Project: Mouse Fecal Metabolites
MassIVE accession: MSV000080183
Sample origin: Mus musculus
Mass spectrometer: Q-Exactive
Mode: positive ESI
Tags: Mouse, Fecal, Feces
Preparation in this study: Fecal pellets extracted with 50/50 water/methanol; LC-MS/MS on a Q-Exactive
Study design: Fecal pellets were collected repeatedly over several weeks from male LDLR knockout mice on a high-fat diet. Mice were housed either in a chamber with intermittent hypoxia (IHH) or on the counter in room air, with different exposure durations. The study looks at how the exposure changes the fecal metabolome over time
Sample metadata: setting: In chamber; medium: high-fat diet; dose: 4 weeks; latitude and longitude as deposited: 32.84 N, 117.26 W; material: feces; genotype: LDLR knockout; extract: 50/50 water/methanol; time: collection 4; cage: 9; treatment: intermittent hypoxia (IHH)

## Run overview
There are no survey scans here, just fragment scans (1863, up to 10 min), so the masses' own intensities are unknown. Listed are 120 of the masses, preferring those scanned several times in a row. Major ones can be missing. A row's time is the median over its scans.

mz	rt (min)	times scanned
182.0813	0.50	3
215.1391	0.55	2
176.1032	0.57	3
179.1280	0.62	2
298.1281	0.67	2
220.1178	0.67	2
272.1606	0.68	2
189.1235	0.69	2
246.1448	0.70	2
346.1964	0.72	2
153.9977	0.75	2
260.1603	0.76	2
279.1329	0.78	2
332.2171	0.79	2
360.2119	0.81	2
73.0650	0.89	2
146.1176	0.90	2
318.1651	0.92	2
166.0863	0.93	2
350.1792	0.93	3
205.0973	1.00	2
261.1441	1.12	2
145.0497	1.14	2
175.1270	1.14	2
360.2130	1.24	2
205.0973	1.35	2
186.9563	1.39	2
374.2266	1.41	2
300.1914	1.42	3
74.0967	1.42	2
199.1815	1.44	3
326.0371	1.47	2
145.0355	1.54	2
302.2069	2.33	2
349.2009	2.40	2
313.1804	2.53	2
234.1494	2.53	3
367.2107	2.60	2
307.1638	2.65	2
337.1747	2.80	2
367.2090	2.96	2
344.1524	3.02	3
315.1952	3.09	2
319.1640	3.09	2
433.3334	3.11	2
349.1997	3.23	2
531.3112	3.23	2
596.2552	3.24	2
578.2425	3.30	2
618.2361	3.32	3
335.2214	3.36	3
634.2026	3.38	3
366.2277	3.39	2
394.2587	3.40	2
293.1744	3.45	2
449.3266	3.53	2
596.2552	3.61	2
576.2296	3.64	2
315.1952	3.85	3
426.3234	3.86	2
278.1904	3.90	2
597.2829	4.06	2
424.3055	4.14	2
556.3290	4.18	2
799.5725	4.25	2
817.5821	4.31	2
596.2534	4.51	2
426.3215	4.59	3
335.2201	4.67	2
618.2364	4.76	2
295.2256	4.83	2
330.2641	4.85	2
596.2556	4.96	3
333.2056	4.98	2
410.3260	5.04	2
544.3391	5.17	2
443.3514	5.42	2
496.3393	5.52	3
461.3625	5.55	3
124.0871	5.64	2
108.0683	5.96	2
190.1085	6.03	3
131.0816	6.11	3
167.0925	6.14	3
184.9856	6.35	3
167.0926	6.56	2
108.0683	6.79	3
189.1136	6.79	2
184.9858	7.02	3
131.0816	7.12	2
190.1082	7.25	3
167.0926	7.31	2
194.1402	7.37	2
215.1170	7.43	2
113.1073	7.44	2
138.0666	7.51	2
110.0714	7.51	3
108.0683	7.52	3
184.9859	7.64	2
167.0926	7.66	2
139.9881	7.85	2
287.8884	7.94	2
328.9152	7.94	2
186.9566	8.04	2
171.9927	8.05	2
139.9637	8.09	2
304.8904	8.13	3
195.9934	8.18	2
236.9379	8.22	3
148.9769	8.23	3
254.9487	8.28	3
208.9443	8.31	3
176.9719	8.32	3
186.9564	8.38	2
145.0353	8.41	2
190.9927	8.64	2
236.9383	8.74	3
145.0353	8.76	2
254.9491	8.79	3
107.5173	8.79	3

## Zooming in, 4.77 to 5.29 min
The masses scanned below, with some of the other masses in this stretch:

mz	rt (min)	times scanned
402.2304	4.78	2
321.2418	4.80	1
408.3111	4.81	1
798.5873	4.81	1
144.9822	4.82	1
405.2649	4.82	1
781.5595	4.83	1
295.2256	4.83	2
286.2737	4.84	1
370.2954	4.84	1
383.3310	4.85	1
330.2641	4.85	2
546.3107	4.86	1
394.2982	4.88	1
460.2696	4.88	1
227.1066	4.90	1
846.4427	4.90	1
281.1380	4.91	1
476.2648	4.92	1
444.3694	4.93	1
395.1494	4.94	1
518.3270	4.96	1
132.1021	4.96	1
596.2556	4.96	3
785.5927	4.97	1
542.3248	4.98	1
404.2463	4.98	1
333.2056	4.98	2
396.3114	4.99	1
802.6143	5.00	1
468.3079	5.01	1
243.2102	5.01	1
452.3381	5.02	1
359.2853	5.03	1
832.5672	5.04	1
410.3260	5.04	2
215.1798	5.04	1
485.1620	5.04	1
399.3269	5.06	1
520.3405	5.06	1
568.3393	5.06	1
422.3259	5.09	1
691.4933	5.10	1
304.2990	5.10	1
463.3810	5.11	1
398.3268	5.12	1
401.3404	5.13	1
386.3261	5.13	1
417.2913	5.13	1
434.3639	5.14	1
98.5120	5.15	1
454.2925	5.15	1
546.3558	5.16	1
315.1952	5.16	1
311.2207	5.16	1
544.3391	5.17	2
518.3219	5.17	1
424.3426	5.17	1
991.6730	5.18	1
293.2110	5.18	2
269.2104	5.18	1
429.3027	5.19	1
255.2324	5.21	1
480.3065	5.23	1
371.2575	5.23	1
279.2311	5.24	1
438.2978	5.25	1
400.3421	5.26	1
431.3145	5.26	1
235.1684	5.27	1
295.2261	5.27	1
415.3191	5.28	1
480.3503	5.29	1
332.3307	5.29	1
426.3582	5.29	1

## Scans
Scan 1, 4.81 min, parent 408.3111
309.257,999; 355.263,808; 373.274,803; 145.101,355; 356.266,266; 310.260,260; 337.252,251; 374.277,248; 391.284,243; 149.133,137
Tentative: 12-Ketolithocholic acid (C24H38O4, [M+NH4]+), CC(CCC(=O)O)C1CCC2C3CCC4CC(O)CCC4(C)C3CC(=O)C12C, or a close isomer. Compound class: Lipids and lipid-like molecules / Steroids and steroid derivatives.
Peak assignments:
391.284 = C24H39O4+
373.274 = C24H37O3+
355.263 = C24H35O2+
337.252 = C24H33O+
309.257 = C23H33+
149.133 = C11H17+
145.101 = C11H13+

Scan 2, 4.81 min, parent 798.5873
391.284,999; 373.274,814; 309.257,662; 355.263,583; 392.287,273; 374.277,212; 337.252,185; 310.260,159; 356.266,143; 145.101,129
Comes out with scan 1, and the two masses fit one molecule, C24H38O4, as [M+NH4]+ there and [2M+NH4]+ here. That would make the ion C48H80NO8+.
Peak assignments:
391.284 = C24H39O4+
373.274 = C24H37O3+
355.263 = C24H35O2+
337.252 = C24H33O+
309.257 = C23H33+
145.101 = C11H13+

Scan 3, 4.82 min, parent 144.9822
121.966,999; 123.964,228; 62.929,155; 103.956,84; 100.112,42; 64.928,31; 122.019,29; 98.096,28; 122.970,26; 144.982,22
Likely inorganic or metal-containing ion. (p = 0.80)

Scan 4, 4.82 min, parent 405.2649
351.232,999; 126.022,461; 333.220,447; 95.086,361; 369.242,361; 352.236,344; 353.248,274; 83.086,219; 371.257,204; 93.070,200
Likely formula C24H36O5 ([M+H]+, ion C24H37O5+). (p = 0.91). Likely class: Steroids and steroid derivatives.
Peak assignments:
369.242 = C24H33O3+
351.232 = C24H31O2+
333.220 = C24H29O+
95.086 = C7H11+
93.070 = C7H9+
83.086 = C6H11+
Candidates for C24H36O5 [M+H]+, with the chance of each:
6,7-diketolithocholic acid, CC(CCC(=O)O)C1CCC2C3C(=O)C(=O)C4CC(O)CCC4(C)C3CCC12C, p=0.07
2beta,3beta-Dihydroxy-6-oxo-5alpha-chol-7-en-24-oic acid, CC(CCC(=O)O)C1CCC2C3=CC(=O)C4CC(O)C(O)CC4(C)C3CCC21C, p=0.04
other, p=0.89

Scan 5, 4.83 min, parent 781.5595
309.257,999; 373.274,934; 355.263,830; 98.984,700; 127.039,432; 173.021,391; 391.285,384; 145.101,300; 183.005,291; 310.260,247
Appears at about the same time as scan 1, and together they fit one molecule, C24H38O4, as [M+NH4]+ there and [2M+H]+ here. The ion is then C48H77O8+.
Peak assignments:
391.285 = C24H39O4+
373.274 = C24H37O3+
355.263 = C24H35O2+
309.257 = C23H33+
145.101 = C11H13+
127.039 = C6H7O3+

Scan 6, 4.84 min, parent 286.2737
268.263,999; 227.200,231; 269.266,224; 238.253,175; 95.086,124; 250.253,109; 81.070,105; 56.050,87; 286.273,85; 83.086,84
Likely formula C17H35NO2 ([M+H]+, ion C17H36NO2+). (p = 0.90).
Peak assignments:
286.273 = C17H36NO2+ precursor
268.263 = C17H34NO+
250.253 = C17H32N+
238.253 = C16H32N+
227.200 = C14H27O2+
95.086 = C7H11+
83.086 = C6H11+
81.070 = C6H9+
56.050 = C3H6N+

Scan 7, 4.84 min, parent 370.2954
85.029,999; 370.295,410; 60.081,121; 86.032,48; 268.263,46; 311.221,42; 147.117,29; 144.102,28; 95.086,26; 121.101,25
Lipid: CAR 14:1 (C21H39NO4, [M+H]+).
Peak assignments:
370.295 = C21H40NO4+ precursor
311.221 = C18H31O4+
268.263 = C17H34NO+
85.029 = C4H5O2+
60.081 = C3H10N+

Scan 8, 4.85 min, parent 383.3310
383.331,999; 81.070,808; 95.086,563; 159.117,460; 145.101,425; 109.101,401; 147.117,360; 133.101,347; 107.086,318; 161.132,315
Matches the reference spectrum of 24-oxocholesterol (LMST01010133). Formula C27H44O2, ion [M+H-H2O]+, structure CC(C)C(=O)CCC(C)C1CCC2C3CC=C4CC(O)CCC4(C)C3CCC12C. (Steroids and steroid derivatives).
Peak assignments:
383.331 = C27H43O+ precursor
161.132 = C12H17+
159.117 = C12H15+
147.117 = C11H15+
145.101 = C11H13+
133.101 = C10H13+
109.101 = C8H13+
107.086 = C8H11+
95.086 = C7H11+
81.070 = C6H9+

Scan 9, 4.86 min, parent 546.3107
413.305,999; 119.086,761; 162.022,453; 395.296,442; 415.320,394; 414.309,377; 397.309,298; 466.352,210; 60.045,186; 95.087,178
Small ions: 119.086 C9H11+, 95.087 C7H11+, 60.045 C2H6NO+. No formula scored well. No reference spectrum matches.

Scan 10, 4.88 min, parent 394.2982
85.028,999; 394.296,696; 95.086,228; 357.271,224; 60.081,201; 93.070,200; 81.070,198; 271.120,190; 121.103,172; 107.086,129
Ion formula C23H40NO4+; adduct and structure open. (p = 1.00). Likely class: Fatty Acyls.
Peak assignments:
394.296 = C23H40NO4+ precursor
107.086 = C8H11+
95.086 = C7H11+
93.070 = C7H9+
85.028 = C4H5O2+
81.070 = C6H9+
60.081 = C3H10N+

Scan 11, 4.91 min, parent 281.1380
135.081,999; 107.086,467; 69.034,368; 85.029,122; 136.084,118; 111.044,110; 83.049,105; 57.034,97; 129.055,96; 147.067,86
Ion formula C15H21O5+; adduct and structure open. (p = 1.00).
Peak assignments:
135.081 = C9H11O+
129.055 = C6H9O3+
111.044 = C6H7O2+
107.086 = C8H11+
85.029 = C4H5O2+
83.049 = C5H7O+
69.034 = C4H5O+
57.034 = C3H5O+
Candidates for C15H22O6 [M+H-H2O]+, with the chance of each:
Cc1ccc(C2OC(CO)C(O)C(C(O)CO)O2)cc1C, p=0.27
Cc1ccc(C2OCC(O)C(C(O)C(O)CO)O2)cc1C, p=0.09
Cc1ccc(C2OCC(O)C(C(O)C(O)CO)O2)c(C)c1, p=0.07
other, p=0.57

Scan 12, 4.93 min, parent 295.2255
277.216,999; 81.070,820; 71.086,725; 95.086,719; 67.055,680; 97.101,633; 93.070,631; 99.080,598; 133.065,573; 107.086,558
Ion formula C18H31O3+; adduct and structure open. (p = 1.00).
Peak assignments:
277.216 = C18H29O2+
133.065 = C9H9O+
107.086 = C8H11+
99.080 = C6H11O+
97.101 = C7H13+
95.086 = C7H11+
93.070 = C7H9+
81.070 = C6H9+
71.086 = C5H11+
67.055 = C5H7+

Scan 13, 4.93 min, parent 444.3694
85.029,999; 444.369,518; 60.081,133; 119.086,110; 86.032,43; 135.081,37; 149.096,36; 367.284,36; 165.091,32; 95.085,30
CAR 18:0;O, C25H49NO5, [M+H]+; acylcarnitine by its class-specific fragments. The places of the oxygens and of any double bond are not determined.
Peak assignments:
444.369 = C25H50NO5+ precursor
119.086 = C9H11+
85.029 = C4H5O2+
60.081 = C3H10N+

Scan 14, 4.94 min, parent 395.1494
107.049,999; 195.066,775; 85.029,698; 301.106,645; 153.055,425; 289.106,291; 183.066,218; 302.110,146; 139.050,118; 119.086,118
Likely formula C23H22O6 ([M+H]+, ion C23H23O6+). (p = 0.99). Likely class: Diarylheptanoids.
Peak assignments:
301.106 = C17H17O5+
289.106 = C16H17O5+
195.066 = C10H11O4+
183.066 = C9H11O4+
153.055 = C8H9O3+
119.086 = C9H11+
107.049 = C7H7O+
85.029 = C4H5O2+
Candidates for C23H22O6 [M+H]+, with the chance of each:
COc1cc(O)c(Cc2ccccc2O)c(O)c1C(=O)CCc1ccc(O)cc1, p=0.47
other, p=0.53

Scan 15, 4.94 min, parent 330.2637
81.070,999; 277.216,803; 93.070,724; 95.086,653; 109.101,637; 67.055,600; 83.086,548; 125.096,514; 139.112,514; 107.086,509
Likely formula C18H32O4 ([M+NH4]+, ion C18H36NO4+). (p = 0.93).
Peak assignments:
277.216 = C18H29O2+
139.112 = C9H15O+
125.096 = C8H13O+
109.101 = C8H13+
107.086 = C8H11+
95.086 = C7H11+
93.070 = C7H9+
83.086 = C6H11+
81.070 = C6H9+
67.055 = C5H7+

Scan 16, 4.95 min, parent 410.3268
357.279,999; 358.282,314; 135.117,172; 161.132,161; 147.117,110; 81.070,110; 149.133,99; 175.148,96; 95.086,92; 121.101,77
[M+NH4]+ of C24H40O4; probably Deoxycholic acid, CC(CCC(=O)O)C1CCC2C3CCC4CC(O)CCC4(C)C3CC(O)C12C or a near isomer. (p = 0.84). Likely class: Steroids and steroid derivatives.
Peak assignments:
357.279 = C24H37O2+
175.148 = C13H19+
161.132 = C12H17+
149.133 = C11H17+
147.117 = C11H15+
135.117 = C10H15+
121.101 = C9H13+
95.086 = C7H11+
81.070 = C6H9+
Candidates for C24H40O4 [M+NH4]+, with the chance of each:
Deoxycholic acid, CC(CCC(=O)O)C1CCC2C3CCC4CC(O)CCC4(C)C3CC(O)C12C, p=0.41
Hyodeoxycholic acid, CC(CCC(=O)O)C1CCC2C3CC(O)C4CC(O)CCC4(C)C3CCC12C, p=0.08
ChenoDeoxyCholic acid, CC(CCC(=O)O)C1CCC2C3C(O)CC4CC(O)CCC4(C)C3CCC12C, p=0.08
CC(CCC(=O)O)C1CCC2C3CCC4CC(O)CCC4(C)C3C(O)CC12C, p=0.04
11beta,12beta-Dihydroxy-5beta-cholan-24-oic Acid, CC(CCC(=O)O)C1CCC2C3CCC4CCCCC4(C)C3C(O)C(O)C12C, p=0.04
other, p=0.35

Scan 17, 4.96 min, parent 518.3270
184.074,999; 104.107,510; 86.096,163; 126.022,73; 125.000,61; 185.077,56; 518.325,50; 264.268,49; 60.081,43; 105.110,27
lysophosphatidylcholine; LPC 18:3; C26H48NO7P; [M+H]+. The chain is known only by its carbons and double bonds.
Peak assignments:
518.325 = C26H49NO7P+ precursor
264.268 = C18H34N+
184.074 = C5H15NO4P+
125.000 = C2H6O4P+
104.107 = C5H14NO+
86.096 = C5H12N+
60.081 = C3H10N+

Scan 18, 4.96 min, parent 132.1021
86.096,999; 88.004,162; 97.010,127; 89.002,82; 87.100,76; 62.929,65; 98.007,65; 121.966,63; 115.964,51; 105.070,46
Likely formula C6H13NO2 ([M+H]+, ion C6H14NO2+). (p = 0.98). Likely class: Carboxylic acids and derivatives.
Peak assignments:
86.096 = C5H12N+
Candidates for C6H13NO2 [M+H]+, with the chance of each:
Leucine, CC(C)CC(N)C(=O)O, p=0.13
Isoleucine, CCC(C)C(N)C(=O)O, p=0.06
Norleucine, CCCCC(N)C(=O)O, p=0.04
other, p=0.77

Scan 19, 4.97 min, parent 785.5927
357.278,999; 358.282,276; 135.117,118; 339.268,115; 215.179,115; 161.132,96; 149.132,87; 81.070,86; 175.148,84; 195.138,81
Elutes with scan 16, and the two masses fit one molecule, C24H40O4, as [M+NH4]+ there and [2M+H]+ here. That would make the ion C48H81O8+.
Peak assignments:
357.278 = C24H37O2+
339.268 = C24H35O+
215.179 = C16H23+
195.138 = C12H19O2+
175.148 = C13H19+
161.132 = C12H17+
149.132 = C11H17+
135.117 = C10H15+
81.070 = C6H9+

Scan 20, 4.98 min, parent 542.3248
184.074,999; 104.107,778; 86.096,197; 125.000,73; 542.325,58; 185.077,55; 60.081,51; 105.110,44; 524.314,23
Lipid: LPC 20:5 (C28H48NO7P, [M+H]+).
Peak assignments:
542.325 = C28H49NO7P+ precursor
184.074 = C5H15NO4P+
125.000 = C2H6O4P+
104.107 = C5H14NO+
86.096 = C5H12N+
60.081 = C3H10N+

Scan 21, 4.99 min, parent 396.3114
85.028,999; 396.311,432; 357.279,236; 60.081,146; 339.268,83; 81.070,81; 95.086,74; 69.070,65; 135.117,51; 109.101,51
Ion formula C23H42NO4+; adduct and structure open. (p = 1.00). Likely class: Fatty Acyls.
Peak assignments:
396.311 = C23H42NO4+ precursor
135.117 = C10H15+
109.101 = C8H13+
95.086 = C7H11+
85.028 = C4H5O2+
81.070 = C6H9+
69.070 = C5H9+
60.081 = C3H10N+

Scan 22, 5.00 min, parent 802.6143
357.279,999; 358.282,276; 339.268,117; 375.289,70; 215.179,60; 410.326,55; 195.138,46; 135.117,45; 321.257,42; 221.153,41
Comes out with scan 16, and the two masses fit one molecule, C24H40O4, as [M+NH4]+ there and [2M+NH4]+ here. The ion is then C48H84NO8+.
Peak assignments:
410.326 = C24H44NO4+
375.289 = C24H39O3+
357.279 = C24H37O2+
339.268 = C24H35O+
321.257 = C24H33+
221.153 = C14H21O2+
215.179 = C16H23+
195.138 = C12H19O2+
135.117 = C10H15+

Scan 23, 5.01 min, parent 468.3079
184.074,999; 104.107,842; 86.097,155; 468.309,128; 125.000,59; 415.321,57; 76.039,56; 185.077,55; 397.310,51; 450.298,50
Level 3: LPC 14:0 | C22H46NO7P | [M+H]+. The spectrum gives chain length, not branching or attachment site.
Peak assignments:
468.309 = C22H47NO7P+ precursor
450.298 = C22H45NO6P+
397.310 = C20H46O5P+
184.074 = C5H15NO4P+
125.000 = C2H6O4P+
104.107 = C5H14NO+
86.097 = C5H12N+
76.039 = C2H6NO2+

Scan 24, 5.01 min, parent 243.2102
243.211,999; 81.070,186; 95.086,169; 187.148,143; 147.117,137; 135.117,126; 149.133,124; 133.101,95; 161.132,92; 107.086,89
Ion formula C18H27+; adduct and structure open. (p = 1.00).
Peak assignments:
243.211 = C18H27+ precursor
187.148 = C14H19+
161.132 = C12H17+
149.133 = C11H17+
147.117 = C11H15+
135.117 = C10H15+
133.101 = C10H13+
107.086 = C8H11+
95.086 = C7H11+
81.070 = C6H9+

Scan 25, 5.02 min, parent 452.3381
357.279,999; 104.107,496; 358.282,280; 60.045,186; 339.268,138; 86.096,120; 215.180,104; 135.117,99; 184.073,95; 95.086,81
Ion formula C26H46NO5+; adduct and structure open. (p = 0.99). Likely class: Steroids and steroid derivatives.
Peak assignments:
357.279 = C24H37O2+
339.268 = C24H35O+
215.180 = C16H23+
135.117 = C10H15+
95.086 = C7H11+

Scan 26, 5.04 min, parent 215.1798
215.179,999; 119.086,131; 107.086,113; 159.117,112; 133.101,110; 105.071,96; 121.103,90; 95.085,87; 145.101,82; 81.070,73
Ion formula C16H23+; adduct and structure open. (p = 1.00).
Peak assignments:
215.179 = C16H23+ precursor
159.117 = C12H15+
145.101 = C11H13+
133.101 = C10H13+
119.086 = C9H11+
107.086 = C8H11+
95.085 = C7H11+
81.070 = C6H9+

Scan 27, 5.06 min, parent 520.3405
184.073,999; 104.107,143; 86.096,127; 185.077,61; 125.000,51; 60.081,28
Fragments are those of a lysophosphatidylcholine. Mass fits LPC 18:2, C26H50NO7P, as [M+H]+.
Peak assignments:
184.073 = C5H15NO4P+
125.000 = C2H6O4P+
104.107 = C5H14NO+
86.096 = C5H12N+

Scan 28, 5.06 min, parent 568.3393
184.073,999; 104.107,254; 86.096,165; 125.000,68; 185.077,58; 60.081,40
Level 3: LPC 22:6 | C30H50NO7P | [M+H]+.
Peak assignments:
184.073 = C5H15NO4P+
125.000 = C2H6O4P+
104.107 = C5H14NO+
86.096 = C5H12N+
60.081 = C3H10N+

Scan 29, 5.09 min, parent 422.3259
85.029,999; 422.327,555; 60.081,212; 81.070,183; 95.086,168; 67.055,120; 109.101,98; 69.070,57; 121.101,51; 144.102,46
Ion formula C25H44NO4+; adduct and structure open. (p = 1.00). Likely class: Fatty Acyls.
Peak assignments:
422.327 = C25H44NO4+ precursor
144.102 = C7H14NO2+
121.101 = C9H13+
109.101 = C8H13+
95.086 = C7H11+
85.029 = C4H5O2+
81.070 = C6H9+
69.070 = C5H9+
67.055 = C5H7+
60.081 = C3H10N+

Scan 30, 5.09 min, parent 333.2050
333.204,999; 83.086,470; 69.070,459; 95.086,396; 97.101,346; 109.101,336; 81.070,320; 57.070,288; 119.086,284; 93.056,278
Ion formula C20H29O4+; adduct and structure open. (p = 1.00).
Peak assignments:
333.204 = C20H29O4+ precursor
119.086 = C9H11+
109.101 = C8H13+
97.101 = C7H13+
95.086 = C7H11+
83.086 = C6H11+
81.070 = C6H9+
69.070 = C5H9+
57.070 = C4H9+

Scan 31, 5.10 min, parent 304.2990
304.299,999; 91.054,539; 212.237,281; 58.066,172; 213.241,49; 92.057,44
[M]+ of C21H38N: Benzododecinium, CCCCCCCCCCCC[N+](C)(C)Cc1ccccc1, or an isomer much like it. (p = 0.96). Likely class: Benzene and substituted derivatives.
Peak assignments:
304.299 = C21H38N+ precursor
212.237 = C14H30N+
91.054 = C7H7+
58.066 = C3H8N+

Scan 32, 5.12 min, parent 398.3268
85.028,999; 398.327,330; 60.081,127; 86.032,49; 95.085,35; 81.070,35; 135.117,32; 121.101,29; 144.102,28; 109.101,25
[M+H]+ of CAR 16:1, C23H43NO4 (rule-based lipid annotation). Double-bond position and branching are not determined.
Peak assignments:
398.327 = C23H44NO4+ precursor
85.028 = C4H5O2+
60.081 = C3H10N+

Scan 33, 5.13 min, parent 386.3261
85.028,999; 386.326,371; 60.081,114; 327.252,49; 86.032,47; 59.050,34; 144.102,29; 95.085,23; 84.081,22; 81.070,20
Fragments are those of a acylcarnitine. Mass fits CAR 15:0, C22H43NO4, as [M+H]+. Branching and the place of the chain on the backbone are not determined.
Peak assignments:
386.326 = C22H44NO4+ precursor
327.252 = C19H35O4+
85.028 = C4H5O2+
60.081 = C3H10N+

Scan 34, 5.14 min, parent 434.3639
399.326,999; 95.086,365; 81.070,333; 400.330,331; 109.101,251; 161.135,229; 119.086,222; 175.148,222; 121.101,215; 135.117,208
Ion formula C27H48NO3+; adduct and structure open. (p = 1.00). Likely class: Steroids and steroid derivatives.
Peak assignments:
399.326 = C27H43O2+
175.148 = C13H19+
135.117 = C10H15+
121.101 = C9H13+
119.086 = C9H11+
109.101 = C8H13+
95.086 = C7H11+
81.070 = C6H9+

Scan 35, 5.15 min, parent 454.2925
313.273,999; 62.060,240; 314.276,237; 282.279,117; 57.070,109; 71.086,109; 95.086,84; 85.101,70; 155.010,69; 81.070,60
LPE 16:0, C21H44NO7P, [M+H]+; lysophosphatidylethanolamine by its class-specific fragments. The spectrum gives chain length, not branching or attachment site.
Peak assignments:
313.273 = C19H37O3+
282.279 = C18H36NO+
155.010 = C3H8O5P+
95.086 = C7H11+
85.101 = C6H13+
81.070 = C6H9+
71.086 = C5H11+
62.060 = C2H8NO+
57.070 = C4H9+

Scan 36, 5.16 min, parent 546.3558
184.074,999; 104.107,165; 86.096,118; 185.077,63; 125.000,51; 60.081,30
LPC 20:3, C28H52NO7P, [M+H]+; lysophosphatidylcholine by its class-specific fragments. Double-bond position and branching are not determined.
Peak assignments:
184.074 = C5H15NO4P+
125.000 = C2H6O4P+
104.107 = C5H14NO+
86.096 = C5H12N+

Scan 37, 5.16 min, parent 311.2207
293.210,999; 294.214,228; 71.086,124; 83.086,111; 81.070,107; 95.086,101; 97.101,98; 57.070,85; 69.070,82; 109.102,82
Likely formula C18H30O4 ([M+H]+, ion C18H31O4+). (p = 0.71).
Peak assignments:
293.210 = C18H29O3+
97.101 = C7H13+
95.086 = C7H11+
83.086 = C6H11+
81.070 = C6H9+
71.086 = C5H11+
69.070 = C5H9+
57.070 = C4H9+

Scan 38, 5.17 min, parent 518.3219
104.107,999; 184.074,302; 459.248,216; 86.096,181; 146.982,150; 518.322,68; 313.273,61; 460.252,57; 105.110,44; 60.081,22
Lipid LPC 16:0 (C24H50NO7P, [M+Na]+), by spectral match. Class: lysophosphatidylcholine.
Peak assignments:
518.322 = C24H50NNaO7P+ precursor
459.248 = C21H41NaO7P+
313.273 = C19H37O3+
146.982 = C2H5NaO4P+
104.107 = C5H14NO+
86.096 = C5H12N+
60.081 = C3H10N+

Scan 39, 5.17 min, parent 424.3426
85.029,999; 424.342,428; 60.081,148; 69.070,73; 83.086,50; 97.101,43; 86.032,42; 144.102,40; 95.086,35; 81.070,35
Ion formula C25H46NO4+; adduct and structure open. (p = 1.00). Likely class: Fatty Acyls.
Peak assignments:
424.342 = C25H46NO4+ precursor
97.101 = C7H13+
85.029 = C4H5O2+
83.086 = C6H11+
69.070 = C5H9+
60.081 = C3H10N+

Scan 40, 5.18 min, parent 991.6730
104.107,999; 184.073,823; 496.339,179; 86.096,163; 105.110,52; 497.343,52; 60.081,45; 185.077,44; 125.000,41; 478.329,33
Comes out with scan 38, and together they fit one molecule, C24H50NO7P, as [M+Na]+ there and [2M+H]+ here. So this ion is probably C48H101N2O14P2+.
Peak assignments:
184.073 = C5H15NO4P+
125.000 = C2H6O4P+
104.107 = C5H14NO+
86.096 = C5H12N+
60.081 = C3H10N+

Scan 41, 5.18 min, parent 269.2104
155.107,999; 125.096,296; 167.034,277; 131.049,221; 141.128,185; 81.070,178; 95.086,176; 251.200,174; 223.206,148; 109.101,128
Ion formula C16H29O3+; adduct and structure open. (p = 0.99).
Peak assignments:
251.200 = C16H27O2+
223.206 = C15H27O+
155.107 = C9H15O2+
141.128 = C9H17O+
125.096 = C8H13O+
109.101 = C8H13+
95.086 = C7H11+
81.070 = C6H9+

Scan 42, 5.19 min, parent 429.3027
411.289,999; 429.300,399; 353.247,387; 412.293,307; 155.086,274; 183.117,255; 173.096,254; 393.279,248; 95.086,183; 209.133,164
Ion formula C27H41O4+; adduct and structure open. (p = 1.00). Likely class: Steroids and steroid derivatives.
Peak assignments:
429.300 = C27H41O4+ precursor
411.289 = C27H39O3+
393.279 = C27H37O2+
353.247 = C24H33O2+
209.133 = C16H17+
183.117 = C14H15+
173.096 = C12H13O+
155.086 = C12H11+
95.086 = C7H11+

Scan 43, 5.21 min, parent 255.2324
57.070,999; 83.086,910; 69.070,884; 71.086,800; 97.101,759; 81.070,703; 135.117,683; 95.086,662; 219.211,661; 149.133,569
Ion formula C16H31O2+; adduct and structure open. (p = 1.00). Likely class: Fatty Acyls.
Peak assignments:
219.211 = C16H27+
135.117 = C10H15+
97.101 = C7H13+
95.086 = C7H11+
83.086 = C6H11+
81.070 = C6H9+
71.086 = C5H11+
69.070 = C5H9+
57.070 = C4H9+

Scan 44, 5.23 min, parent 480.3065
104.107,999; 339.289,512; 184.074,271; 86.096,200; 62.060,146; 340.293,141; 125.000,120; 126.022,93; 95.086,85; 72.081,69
Ion formula C23H47NO7P+; adduct and structure open. (p = 1.00). Likely class: Glycerophospholipids.
Peak assignments:
339.289 = C21H39O3+
184.074 = C5H15NO4P+
125.000 = C2H6O4P+
104.107 = C5H14NO+
95.086 = C7H11+
86.096 = C5H12N+
72.081 = C4H10N+
62.060 = C2H8NO+

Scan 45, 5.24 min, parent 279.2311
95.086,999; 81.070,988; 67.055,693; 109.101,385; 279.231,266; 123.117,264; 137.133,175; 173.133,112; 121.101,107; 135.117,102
Ion formula C18H31O2+; adduct and structure open. (p = 1.00). Likely class: Fatty Acyls.
Peak assignments:
279.231 = C18H31O2+ precursor
137.133 = C10H17+
135.117 = C10H15+
123.117 = C9H15+
121.101 = C9H13+
109.101 = C8H13+
95.086 = C7H11+
81.070 = C6H9+
67.055 = C5H7+

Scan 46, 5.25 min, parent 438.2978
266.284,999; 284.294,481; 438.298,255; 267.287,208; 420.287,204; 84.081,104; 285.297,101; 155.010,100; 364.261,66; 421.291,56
Tentative: LPE O-16:1 (C21H44NO6P, [M+H]+). Compound class: ether lysophosphatidylethanolamine.
Peak assignments:
438.298 = C21H45NO6P+ precursor
420.287 = C21H43NO5P+
364.261 = C18H39NO4P+
284.294 = C18H38NO+
266.284 = C18H36N+
155.010 = C3H8O5P+
84.081 = C5H10N+

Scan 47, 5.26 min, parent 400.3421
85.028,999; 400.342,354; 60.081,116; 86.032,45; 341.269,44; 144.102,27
Ion formula C23H46NO4+; adduct and structure open. (p = 1.00). Likely class: Fatty Acyls.
Peak assignments:
400.342 = C23H46NO4+ precursor
341.269 = C20H37O4+
85.028 = C4H5O2+
60.081 = C3H10N+

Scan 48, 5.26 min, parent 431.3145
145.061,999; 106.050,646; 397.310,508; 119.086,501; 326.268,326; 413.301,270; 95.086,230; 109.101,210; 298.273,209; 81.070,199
Likely formula C22H42N2O6 ([M+H]+, ion C22H43N2O6+). (p = 1.00). Likely class: Carboxylic acids and derivatives.
Peak assignments:
413.301 = C22H41N2O5+
326.268 = C19H36NO3+
298.273 = C18H36NO2+
145.061 = C5H9N2O3+
119.086 = C9H11+
109.101 = C8H13+
106.050 = C3H8NO3+
95.086 = C7H11+
81.070 = C6H9+
Candidates for C22H42N2O6 [M+H]+, with the chance of each:
N-3-hydroxy-13-methyl-hexadecanoyl glycyl-serine, CC(C)CCCCCCCCCCCC(O)CC(=O)NCC(=O)NC(CO)C(=O)O, p=0.17
CCCCCCCCCCCCCCC(O)CC(=O)NCC(=O)NC(CO)C(=O)O (in silico), p=0.03
other, p=0.80

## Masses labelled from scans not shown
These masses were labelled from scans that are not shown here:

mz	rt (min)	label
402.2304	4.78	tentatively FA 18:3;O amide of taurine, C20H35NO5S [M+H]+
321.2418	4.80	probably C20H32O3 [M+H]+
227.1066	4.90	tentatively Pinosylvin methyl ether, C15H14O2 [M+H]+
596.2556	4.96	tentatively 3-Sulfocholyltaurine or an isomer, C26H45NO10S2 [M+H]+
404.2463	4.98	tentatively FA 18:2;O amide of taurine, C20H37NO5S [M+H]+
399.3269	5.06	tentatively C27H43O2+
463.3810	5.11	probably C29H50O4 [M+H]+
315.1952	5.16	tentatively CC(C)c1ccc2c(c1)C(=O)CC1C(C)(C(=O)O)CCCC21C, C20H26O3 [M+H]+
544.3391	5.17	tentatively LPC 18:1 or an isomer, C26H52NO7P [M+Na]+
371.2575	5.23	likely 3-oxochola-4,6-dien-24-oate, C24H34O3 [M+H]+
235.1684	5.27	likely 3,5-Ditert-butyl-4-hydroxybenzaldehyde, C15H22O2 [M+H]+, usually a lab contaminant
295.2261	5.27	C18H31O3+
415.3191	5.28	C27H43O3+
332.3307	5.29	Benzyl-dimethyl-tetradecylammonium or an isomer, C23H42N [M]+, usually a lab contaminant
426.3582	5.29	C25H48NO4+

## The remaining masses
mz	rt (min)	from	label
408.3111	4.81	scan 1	tentatively 12-Ketolithocholic acid or an isomer, C24H38O4 [M+NH4]+
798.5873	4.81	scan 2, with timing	probably [2M+NH4]+ of the molecule that gives 408.3111 (tentatively 12-Ketolithocholic acid or an isomer)
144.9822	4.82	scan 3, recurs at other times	probably an inorganic or metal-containing ion (perhaps background, or a peak's tail)
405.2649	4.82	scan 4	probably C24H36O5 [M+H]+
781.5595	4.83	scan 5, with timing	probably [2M+H]+ of the molecule that gives 408.3111 (tentatively 12-Ketolithocholic acid or an isomer)
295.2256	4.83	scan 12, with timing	probably [M+H-H2O]+ of the molecule that gives 330.2641 (C18H32O4)
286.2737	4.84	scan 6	probably C17H35NO2 [M+H]+
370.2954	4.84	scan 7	CAR 14:1, C21H39NO4 [M+H]+
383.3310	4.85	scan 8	putatively 24-oxocholesterol (LMST01010133), C27H44O2 [M+H-H2O]+
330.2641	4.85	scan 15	probably C18H32O4 [M+NH4]+
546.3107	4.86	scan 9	no label
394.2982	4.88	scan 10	C23H40NO4+
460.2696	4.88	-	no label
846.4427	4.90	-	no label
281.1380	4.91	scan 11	C15H21O5+
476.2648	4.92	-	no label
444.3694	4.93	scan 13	CAR 18:0;O, C25H49NO5 [M+H]+
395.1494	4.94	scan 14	probably C23H22O6 [M+H]+
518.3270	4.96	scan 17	LPC 18:3, C26H48NO7P [M+H]+
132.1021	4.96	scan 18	probably C6H13NO2 [M+H]+
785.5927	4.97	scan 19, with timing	probably [2M+H]+ of the molecule that gives 410.3260 (likely Deoxycholic acid or an isomer)
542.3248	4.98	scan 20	LPC 20:5, C28H48NO7P [M+H]+
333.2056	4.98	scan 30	C20H29O4+
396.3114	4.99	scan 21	C23H42NO4+
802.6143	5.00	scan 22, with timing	probably [2M+NH4]+ of the molecule that gives 410.3260 (likely Deoxycholic acid or an isomer)
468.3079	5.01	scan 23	LPC 14:0, C22H46NO7P [M+H]+
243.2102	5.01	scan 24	C18H27+
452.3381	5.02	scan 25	C26H46NO5+
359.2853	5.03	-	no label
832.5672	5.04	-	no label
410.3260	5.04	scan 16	likely Deoxycholic acid or an isomer, C24H40O4 [M+NH4]+
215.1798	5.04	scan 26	C16H23+
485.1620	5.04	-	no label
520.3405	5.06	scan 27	LPC 18:2, C26H50NO7P [M+H]+
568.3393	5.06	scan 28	LPC 22:6, C30H50NO7P [M+H]+
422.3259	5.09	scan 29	C25H44NO4+
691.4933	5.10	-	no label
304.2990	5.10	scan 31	Benzododecinium or an isomer, C21H38N [M]+, usually a lab contaminant
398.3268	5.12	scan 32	CAR 16:1, C23H43NO4 [M+H]+
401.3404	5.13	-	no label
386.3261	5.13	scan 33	CAR 15:0, C22H43NO4 [M+H]+
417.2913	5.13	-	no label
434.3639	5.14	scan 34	C27H48NO3+
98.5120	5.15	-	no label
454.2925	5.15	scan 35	LPE 16:0, C21H44NO7P [M+H]+
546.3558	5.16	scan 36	LPC 20:3, C28H52NO7P [M+H]+
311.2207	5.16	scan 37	probably C18H30O4 [M+H]+
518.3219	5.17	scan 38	putatively LPC 16:0, C24H50NO7P [M+Na]+
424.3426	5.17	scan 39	C25H46NO4+
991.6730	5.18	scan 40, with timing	probably [2M+H]+ of the molecule that gives 518.3219 (putatively LPC 16:0)
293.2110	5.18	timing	probably [M+H-H2O]+ of the molecule that gives 311.2207 (C18H30O4)
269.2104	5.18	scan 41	C16H29O3+
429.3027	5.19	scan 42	C27H41O4+
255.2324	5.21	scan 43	C16H31O2+
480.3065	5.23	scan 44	C23H47NO7P+
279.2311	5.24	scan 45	C18H31O2+
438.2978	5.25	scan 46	tentatively LPE O-16:1 or an isomer, C21H44NO6P [M+H]+
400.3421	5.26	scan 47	C23H46NO4+
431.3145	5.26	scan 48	probably C22H42N2O6 [M+H]+
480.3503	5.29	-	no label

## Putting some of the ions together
- At 4.81 min, 3 masses probably come from one molecule, tentatively 12-Ketolithocholic acid or an isomer (C24H38O4): 408.3111 [M+NH4]+, 781.5595 [2M+H]+ and 798.5873 [2M+NH4]+.
- At 4.85 min, 2 masses probably come from one molecule, C18H32O4: 330.2641 [M+NH4]+ and 295.2256 [M+H-H2O]+.
- At 5.04 min, 3 masses probably come from one molecule, likely Deoxycholic acid or an isomer (C24H40O4): 410.3260 [M+NH4]+, 785.5927 [2M+H]+ and 802.6143 [2M+NH4]+.
- At 5.16 min, 2 masses probably come from one molecule, C18H30O4: 311.2207 [M+H]+ and 293.2110 [M+H-H2O]+.
- At 5.17 min, 2 masses probably come from one molecule, putatively LPC 16:0 (C24H50NO7P): 518.3219 [M+Na]+ and 991.6730 [2M+H]+.